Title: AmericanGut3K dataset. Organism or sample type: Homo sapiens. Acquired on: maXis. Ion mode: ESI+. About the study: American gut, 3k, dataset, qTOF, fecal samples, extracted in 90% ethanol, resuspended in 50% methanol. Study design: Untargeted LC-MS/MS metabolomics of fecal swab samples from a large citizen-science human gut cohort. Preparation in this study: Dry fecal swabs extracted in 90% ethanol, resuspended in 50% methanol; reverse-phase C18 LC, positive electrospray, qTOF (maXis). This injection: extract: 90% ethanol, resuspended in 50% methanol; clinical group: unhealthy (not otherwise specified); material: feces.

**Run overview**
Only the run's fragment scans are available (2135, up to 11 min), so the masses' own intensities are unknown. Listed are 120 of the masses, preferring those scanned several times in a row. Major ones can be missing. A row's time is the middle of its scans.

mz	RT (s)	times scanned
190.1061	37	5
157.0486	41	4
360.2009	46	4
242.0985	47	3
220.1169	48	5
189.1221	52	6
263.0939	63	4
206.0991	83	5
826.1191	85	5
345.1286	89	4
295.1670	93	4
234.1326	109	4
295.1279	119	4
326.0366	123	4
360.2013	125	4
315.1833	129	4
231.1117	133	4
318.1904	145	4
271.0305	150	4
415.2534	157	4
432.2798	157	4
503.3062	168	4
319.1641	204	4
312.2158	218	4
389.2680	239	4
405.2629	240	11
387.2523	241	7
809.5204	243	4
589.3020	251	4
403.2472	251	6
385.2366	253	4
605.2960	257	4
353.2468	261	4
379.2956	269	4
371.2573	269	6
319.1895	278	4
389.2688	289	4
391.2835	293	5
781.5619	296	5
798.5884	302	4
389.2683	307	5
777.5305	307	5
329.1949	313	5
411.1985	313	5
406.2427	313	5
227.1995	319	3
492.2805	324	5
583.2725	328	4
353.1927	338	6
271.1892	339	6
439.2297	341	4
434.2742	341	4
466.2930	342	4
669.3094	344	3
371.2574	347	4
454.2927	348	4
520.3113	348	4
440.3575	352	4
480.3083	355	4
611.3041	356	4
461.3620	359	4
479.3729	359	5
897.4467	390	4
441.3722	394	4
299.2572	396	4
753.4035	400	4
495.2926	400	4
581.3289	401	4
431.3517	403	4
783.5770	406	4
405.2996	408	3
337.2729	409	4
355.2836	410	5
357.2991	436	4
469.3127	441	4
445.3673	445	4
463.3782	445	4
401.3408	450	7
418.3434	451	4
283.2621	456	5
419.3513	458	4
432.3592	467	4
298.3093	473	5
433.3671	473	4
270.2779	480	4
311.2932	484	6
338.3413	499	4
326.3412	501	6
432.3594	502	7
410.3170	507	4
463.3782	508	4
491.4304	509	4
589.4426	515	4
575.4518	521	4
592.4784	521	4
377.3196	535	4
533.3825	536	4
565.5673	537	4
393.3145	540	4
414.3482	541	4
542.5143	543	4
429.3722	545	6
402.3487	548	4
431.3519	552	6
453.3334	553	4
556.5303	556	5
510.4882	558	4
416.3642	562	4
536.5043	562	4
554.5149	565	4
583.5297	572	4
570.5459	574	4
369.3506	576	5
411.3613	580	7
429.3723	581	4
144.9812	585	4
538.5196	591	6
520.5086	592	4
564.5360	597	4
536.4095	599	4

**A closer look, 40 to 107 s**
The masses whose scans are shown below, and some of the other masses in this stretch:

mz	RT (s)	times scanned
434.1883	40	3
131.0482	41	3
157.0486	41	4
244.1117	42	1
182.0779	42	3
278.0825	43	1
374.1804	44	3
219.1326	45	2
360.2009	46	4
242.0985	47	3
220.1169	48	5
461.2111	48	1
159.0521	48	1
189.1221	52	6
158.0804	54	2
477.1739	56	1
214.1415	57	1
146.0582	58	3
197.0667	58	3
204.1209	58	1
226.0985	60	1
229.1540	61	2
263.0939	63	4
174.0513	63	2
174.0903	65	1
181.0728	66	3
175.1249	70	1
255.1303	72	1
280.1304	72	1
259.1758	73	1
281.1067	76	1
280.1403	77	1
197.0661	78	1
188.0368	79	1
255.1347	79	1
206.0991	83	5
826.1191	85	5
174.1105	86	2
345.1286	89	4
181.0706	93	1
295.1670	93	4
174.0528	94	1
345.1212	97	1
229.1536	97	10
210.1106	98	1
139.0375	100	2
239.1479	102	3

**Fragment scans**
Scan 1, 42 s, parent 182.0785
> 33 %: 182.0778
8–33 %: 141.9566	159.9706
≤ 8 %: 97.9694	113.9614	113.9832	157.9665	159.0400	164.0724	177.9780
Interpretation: Best ion formula, uncertain: C7H13NNaO3+. This scan alone may not settle the call.

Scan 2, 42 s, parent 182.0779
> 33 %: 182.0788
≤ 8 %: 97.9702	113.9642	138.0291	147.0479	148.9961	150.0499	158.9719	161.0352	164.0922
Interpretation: Best ion formula, uncertain: C7H13NNaO3+. This scan alone may not settle the call.

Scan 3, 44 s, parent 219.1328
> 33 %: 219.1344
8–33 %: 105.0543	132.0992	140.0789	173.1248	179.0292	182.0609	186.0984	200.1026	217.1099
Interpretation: The ion is C9H19N2O4+. This scan alone may not settle the call.

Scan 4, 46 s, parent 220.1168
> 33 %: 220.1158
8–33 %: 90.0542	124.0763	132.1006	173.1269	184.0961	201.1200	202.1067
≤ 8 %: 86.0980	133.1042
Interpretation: Tentatively pantothenic acid, CC(C)(CO)C(O)C(=O)NCCC(=O)O (C9H17NO5, [M+H]+).
Fragment ions:
90.0542: C3H8NO2+
124.0763: C7H10NO+
132.1006: C6H14NO2+ loss of C3H4O3
184.0961: C9H14NO3+ loss of 2 H2O
202.1067: C9H16NO4+ loss of H2O
220.1158: precursor
Ranked candidates for C9H17NO5 [M+H]+:
pantothenic acid, CC(C)(CO)C(O)C(=O)NCCC(=O)O (53%)
something else (47%)

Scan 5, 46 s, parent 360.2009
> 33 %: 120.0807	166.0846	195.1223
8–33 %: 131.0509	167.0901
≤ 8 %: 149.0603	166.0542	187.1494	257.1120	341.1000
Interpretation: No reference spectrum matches. Formula candidates: C17H30NO7+ 0.59. If C17H30NO7+: fragment formulas: 195.1223 C8H19O5+, 166.0846 C9H12NO2+, 149.0603 C9H9O2+.

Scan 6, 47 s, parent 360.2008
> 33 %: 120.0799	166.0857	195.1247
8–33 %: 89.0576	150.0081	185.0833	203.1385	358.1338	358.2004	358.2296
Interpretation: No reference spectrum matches. No formula scored well. By mass alone: 120.0799 C8H10N+. Possible markers: 120.0799 (phenylalanine immonium).

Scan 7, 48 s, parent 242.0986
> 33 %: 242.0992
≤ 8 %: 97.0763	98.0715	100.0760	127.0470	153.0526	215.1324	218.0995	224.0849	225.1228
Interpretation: Appears at about the same time as scan 4, and the two masses fit one molecule, C9H17NO5, as [M+H]+ there and [M+Na]+ here. So this ion is probably C9H17NNaO5+.

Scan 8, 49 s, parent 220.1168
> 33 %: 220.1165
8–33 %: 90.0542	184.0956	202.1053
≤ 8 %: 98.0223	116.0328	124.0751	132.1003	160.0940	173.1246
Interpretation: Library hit: pantothenic acid; C9H17NO5; [M+H]+; CC(C)(CO)C(O)C(=O)NCCC(=O)O.
Fragment ions:
90.0542: C3H8NO2+
98.0223: C4H4NO2+
116.0328: C4H6NO3+
124.0751: C7H10NO+
184.0956: C9H14NO3+ loss of 2 H2O
202.1053: C9H16NO4+ loss of H2O
220.1165: precursor

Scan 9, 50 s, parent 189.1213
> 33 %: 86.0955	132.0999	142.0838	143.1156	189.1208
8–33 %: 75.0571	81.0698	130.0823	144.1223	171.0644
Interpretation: The ion is C8H17N2O3+. This scan alone may not settle the call.

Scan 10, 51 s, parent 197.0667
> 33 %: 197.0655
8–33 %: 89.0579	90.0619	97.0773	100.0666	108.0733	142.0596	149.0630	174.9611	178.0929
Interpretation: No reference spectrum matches. No formula scored well. Mass differences fit CH4S to 149.0630. By mass alone: 89.0579 C4H9O2+. Possible markers: 89.0579 (polyethylene glycol unit).

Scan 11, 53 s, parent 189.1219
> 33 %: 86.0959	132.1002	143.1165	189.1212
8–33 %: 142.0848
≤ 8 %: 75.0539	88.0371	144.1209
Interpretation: C8H17N2O3+; most likely C8H16N2O3 as [M+H]+. No structure assigned. Likely class: Carboxylic acids and derivatives.
Fragment ions:
75.0539: C2H7N2O+
86.0959: C5H12N+
132.1002: C6H14NO2+ loss of C2H3NO
142.0848: C7H12NO2+ loss of CH5NO
143.1165: C7H15N2O+ loss of CH2O2
189.1212: precursor
Ranked candidates for C8H16N2O3 [M+H]+:
Gly-Ile, CCC(C)C(NC(=O)CN)C(=O)O (17%)
something else (83%)

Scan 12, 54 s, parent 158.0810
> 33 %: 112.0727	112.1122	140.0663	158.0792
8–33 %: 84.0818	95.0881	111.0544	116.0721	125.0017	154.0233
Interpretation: Best ion formula, uncertain: C7H12NO3+. This scan alone may not settle the call.

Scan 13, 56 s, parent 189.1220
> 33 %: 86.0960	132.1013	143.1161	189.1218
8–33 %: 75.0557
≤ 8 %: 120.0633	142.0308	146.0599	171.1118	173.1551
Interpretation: C8H17N2O3+; most likely C8H16N2O3 as [M+H]+. No structure assigned. This scan alone may not settle the call.
Fragment ions:
75.0557: C2H7N2O+
86.0960: C5H12N+
132.1013: C6H14NO2+ loss of C2H3NO
143.1161: C7H15N2O+ loss of CH2O2
171.1118: C8H15N2O2+ loss of H2O
189.1218: precursor
Ranked candidates for C8H16N2O3 [M+H]+:
Gly-Ile, CCC(C)C(NC(=O)CN)C(=O)O (15%)
something else (85%)

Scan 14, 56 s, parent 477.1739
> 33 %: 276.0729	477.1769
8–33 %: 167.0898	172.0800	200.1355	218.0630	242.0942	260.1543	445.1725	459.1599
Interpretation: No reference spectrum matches. Formula candidates: C23H24F3N4O4+ 0.13. Mass differences fit H2O to 459.1599.

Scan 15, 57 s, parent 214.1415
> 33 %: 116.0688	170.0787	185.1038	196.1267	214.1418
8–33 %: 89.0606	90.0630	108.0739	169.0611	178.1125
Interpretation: Best ion formula, uncertain: C11H20NO3+. This scan alone may not settle the call.

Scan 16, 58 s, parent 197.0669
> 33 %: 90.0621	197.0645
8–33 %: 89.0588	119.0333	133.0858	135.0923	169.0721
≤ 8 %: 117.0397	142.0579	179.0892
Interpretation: The ion is C7H9N4O3+. This scan alone may not settle the call.

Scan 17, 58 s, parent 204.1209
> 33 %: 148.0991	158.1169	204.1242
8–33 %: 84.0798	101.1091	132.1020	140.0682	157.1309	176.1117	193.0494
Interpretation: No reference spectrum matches. No formula scored well. By mass alone: 132.1020 C6H14NO2+, 84.0798 C5H10N+. Possible markers: 84.0798 (lysine or pipecolate immonium).

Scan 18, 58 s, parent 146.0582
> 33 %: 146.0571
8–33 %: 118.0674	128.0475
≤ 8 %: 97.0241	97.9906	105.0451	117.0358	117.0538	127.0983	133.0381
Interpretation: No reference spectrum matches. No formula scored well. Mass differences fit H2O to 128.0475. By mass alone: 117.0538 C5H9O3+.

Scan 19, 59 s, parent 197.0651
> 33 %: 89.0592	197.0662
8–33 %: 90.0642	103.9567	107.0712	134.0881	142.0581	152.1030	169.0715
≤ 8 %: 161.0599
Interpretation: Best ion formula, uncertain: C7H9N4O3+. This scan alone may not settle the call.

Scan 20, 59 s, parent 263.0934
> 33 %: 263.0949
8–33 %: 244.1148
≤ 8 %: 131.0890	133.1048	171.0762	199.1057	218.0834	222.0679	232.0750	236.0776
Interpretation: Best ion formula, uncertain: C12H15N4OS+. This scan alone may not settle the call.

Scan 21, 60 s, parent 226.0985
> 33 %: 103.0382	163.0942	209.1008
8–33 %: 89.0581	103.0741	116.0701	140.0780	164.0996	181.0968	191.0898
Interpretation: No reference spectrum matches. No formula scored well.

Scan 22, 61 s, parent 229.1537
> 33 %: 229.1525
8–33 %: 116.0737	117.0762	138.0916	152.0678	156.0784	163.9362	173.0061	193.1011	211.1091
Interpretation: The ion is C11H21N2O3+. This scan alone may not settle the call.

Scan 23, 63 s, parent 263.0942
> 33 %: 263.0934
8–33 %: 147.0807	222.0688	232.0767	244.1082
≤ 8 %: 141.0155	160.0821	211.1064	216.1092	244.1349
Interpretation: Best ion formula, uncertain: C12H15N4OS+. This scan alone may not settle the call.

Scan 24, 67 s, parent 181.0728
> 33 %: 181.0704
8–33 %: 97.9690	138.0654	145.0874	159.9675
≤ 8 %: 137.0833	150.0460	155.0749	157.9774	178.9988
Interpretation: The ion is C7H9N4O2+. This scan alone may not settle the call.

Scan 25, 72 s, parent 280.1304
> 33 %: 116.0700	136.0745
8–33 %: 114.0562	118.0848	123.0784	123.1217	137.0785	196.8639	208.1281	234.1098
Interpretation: Best ion formula, uncertain: C18H18NO2+. This scan alone may not settle the call.
Fragment ions:
116.0700: C5H10NO2+
123.0784: C8H11O+
136.0745: C8H10NO+

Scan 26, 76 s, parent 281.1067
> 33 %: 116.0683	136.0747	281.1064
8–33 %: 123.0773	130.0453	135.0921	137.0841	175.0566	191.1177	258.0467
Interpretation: Tentatively Cc1ncc(Cn2c(C)c(CCO)sc2=O)c(N)n1 (C12H16N4O2S, [M+H]+). This scan alone may not settle the call.
Fragment ions:
135.0921: C8H11N2+
136.0747: C8H10NO+
191.1177: C11H15N2O+ loss of CH2N2OS
281.1064: precursor
Ranked candidates for C12H16N4O2S [M+H]+:
Cc1ncc(Cn2c(C)c(CCO)sc2=O)c(N)n1 (57%)
something else (43%)

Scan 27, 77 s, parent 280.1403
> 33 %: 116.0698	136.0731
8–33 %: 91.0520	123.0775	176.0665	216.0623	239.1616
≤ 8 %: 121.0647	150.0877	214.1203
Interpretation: Best ion formula, uncertain: C11H22NO7+. This scan alone may not settle the call.
Fragment ions:
116.0698: C5H10NO2+
121.0647: C8H9O+

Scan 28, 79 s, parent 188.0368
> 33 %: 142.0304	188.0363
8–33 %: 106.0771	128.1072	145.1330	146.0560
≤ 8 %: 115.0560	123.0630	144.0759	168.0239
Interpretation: Best ion formula, uncertain: C7H10NO3S+.
Fragment ions:
142.0304: C6H8NOS+ loss of CH2O2
188.0363: precursor
Ranked candidates for C7H9NO3S [M+H]+:
O=C1CCC2(C(=O)O)SCCN12 (13%)
something else (87%)

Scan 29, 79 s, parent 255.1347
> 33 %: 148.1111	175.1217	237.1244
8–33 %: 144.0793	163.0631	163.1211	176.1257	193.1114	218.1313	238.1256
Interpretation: Tentatively pyrraline, NC(CCCCn1c(C=O)ccc1CO)C(=O)O (C12H18N2O4, [M+H]+). This scan alone may not settle the call.
Fragment ions:
144.0793: C10H10N+
148.1111: C10H14N+
163.1211: C10H15N2+ loss of C2H4O4
175.1217: C11H15N2+ loss of CH4O4
Ranked candidates for C12H18N2O4 [M+H]+:
pyrraline, NC(CCCCn1c(C=O)ccc1CO)C(=O)O (61%)
something else (39%)

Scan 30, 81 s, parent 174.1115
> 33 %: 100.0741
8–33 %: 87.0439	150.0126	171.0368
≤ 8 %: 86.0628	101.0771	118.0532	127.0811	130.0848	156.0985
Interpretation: C8H16NO3+; most likely C8H15NO3 as [M+H]+. No structure assigned.
Fragment ions:
87.0439: C4H7O2+ loss of C4H9NO
100.0741: C5H10NO+ loss of C3H6O2
130.0848: C6H12NO2+ loss of C2H4O
Ranked candidates for C8H15NO3 [M+H]+:
methyl 3-morpholin-4-ylpropanoate, COC(=O)CCN1CCOCC1 (11%)
something else (89%)

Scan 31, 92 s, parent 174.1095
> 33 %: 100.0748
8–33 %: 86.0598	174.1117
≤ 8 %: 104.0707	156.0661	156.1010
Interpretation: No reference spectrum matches. No formula scored well. By mass alone: 104.0707 C4H10NO2+.

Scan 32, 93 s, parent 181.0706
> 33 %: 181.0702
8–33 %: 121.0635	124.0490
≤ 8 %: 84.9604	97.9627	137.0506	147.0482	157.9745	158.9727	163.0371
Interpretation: [M+H]+ of C7H8N4O2; a weak lead is Theophylline, Cn1c(=O)c2[nH]cnc2n(C)c1=O or something close to it. This scan alone may not settle the call.
Fragment ions:
124.0490: C5H6N3O+ loss of C2H3NO
181.0702: precursor
Ranked candidates for C7H8N4O2 [M+H]+:
Theophylline, Cn1c(=O)c2[nH]cnc2n(C)c1=O (47%)
Paraxanthine, Cn1c(O)nc2ncn(C)c2c1=O (8%)
Cn1c2ncnc-2c(O)n(C)c1=O (8%)
something else (37%)

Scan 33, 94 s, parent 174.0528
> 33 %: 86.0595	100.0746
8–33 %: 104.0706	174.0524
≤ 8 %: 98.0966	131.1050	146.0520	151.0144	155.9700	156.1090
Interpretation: Best ion formula, uncertain: C8H9NNaO2+. Another ion of the same compound would help confirm this.

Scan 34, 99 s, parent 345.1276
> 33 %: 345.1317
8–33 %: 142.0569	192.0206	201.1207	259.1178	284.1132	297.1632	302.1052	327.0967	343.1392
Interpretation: Best ion formula, uncertain: C17H22NaO6+. This scan alone may not settle the call.

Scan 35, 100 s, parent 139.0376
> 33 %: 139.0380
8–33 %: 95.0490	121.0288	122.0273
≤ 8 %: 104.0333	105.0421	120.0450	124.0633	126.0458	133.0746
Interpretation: Likely 4-Hydroxybenzoic acid, O=C(O)c1ccc(O)cc1 (C7H6O3, [M+H]+). Likely class: Benzene and substituted derivatives.
Fragment ions:
95.0490: C6H7O+ loss of CO2
121.0288: C7H5O2+ loss of H2O
139.0380: precursor
Ranked candidates for C7H6O3 [M+H]+:
4-Hydroxybenzoic acid, O=C(O)c1ccc(O)cc1 (75%)
3-hydroxybenzoic acid, O=C(O)c1cccc(O)c1 (8%)
something else (17%)

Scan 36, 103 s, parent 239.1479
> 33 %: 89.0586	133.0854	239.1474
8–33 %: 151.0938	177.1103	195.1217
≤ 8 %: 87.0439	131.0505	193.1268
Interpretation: Likely pentaethylene glycol, OCCOCCOCCOCCOCCO (C10H22O6, [M+H]+).
Fragment ions:
89.0586: C4H9O2+
133.0854: C6H13O3+
177.1103: C8H17O4+ loss of C2H6O2
195.1217: C8H19O5+ loss of C2H4O
239.1474: precursor
Ranked candidates for C10H22O6 [M+H]+:
pentaethylene glycol, OCCOCCOCCOCCOCCO (73%)
something else (27%)

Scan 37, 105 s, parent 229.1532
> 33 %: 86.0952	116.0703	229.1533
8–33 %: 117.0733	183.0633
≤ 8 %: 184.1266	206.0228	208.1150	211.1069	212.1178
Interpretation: C11H21N2O3+; most likely C11H20N2O3 as [M+H]+. No structure assigned. This scan alone may not settle the call.
Fragment ions:
86.0952: C5H12N+
116.0703: C5H10NO2+
229.1533: precursor

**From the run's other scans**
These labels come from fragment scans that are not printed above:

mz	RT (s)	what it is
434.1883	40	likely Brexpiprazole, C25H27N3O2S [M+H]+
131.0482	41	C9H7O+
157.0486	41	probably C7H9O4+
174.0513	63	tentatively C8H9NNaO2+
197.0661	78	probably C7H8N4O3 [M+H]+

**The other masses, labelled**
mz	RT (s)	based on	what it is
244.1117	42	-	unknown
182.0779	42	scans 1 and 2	tentatively C7H13NNaO3+
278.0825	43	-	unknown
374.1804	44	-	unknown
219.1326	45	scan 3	probably C9H19N2O4+
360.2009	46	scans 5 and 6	unknown
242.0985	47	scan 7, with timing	probably [M+Na]+ of the molecule that gives 220.1169 (putatively pantothenic acid)
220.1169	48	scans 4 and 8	putatively pantothenic acid, C9H17NO5 [M+H]+
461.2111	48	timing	probably [2M+Na]+ of the molecule that gives 220.1169 (putatively pantothenic acid)
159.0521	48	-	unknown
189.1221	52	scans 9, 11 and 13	probably C8H16N2O3 [M+H]+
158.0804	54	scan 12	tentatively C7H12NO3+
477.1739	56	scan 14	unknown
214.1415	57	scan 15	tentatively C11H20NO3+
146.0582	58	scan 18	unknown
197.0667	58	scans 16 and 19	probably C7H9N4O3+
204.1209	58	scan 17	unknown
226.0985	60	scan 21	unknown
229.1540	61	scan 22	probably C11H21N2O3+
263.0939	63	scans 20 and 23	tentatively C12H15N4OS+
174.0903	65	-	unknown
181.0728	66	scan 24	probably C7H9N4O2+
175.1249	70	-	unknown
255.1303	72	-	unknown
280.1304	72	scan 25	tentatively C18H18NO2+
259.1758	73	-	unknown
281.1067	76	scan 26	tentatively Cc1ncc(Cn2c(C)c(CCO)sc2=O)c(N)n1, C12H16N4O2S [M+H]+
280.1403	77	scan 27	tentatively C11H22NO7+
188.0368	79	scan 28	tentatively C7H10NO3S+
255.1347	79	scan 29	tentatively pyrraline, C12H18N2O4 [M+H]+
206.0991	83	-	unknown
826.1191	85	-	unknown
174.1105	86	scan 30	probably C8H15NO3 [M+H]+
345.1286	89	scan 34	tentatively C17H22NaO6+
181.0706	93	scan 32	tentatively Theophylline or an isomer, C7H8N4O2 [M+H]+
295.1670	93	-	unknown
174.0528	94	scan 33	tentatively C8H9NNaO2+
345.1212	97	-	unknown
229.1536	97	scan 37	probably C11H20N2O3 [M+H]+
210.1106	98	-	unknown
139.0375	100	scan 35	likely 4-Hydroxybenzoic acid, C7H6O3 [M+H]+
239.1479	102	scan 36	likely pentaethylene glycol, C10H22O6 [M+H]+, usually a lab contaminant

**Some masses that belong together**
- At 48 s, 3 masses probably come from one molecule, putatively pantothenic acid (C9H17NO5): 220.1169 [M+H]+, 242.0985 [M+Na]+ and 461.2111 [2M+Na]+.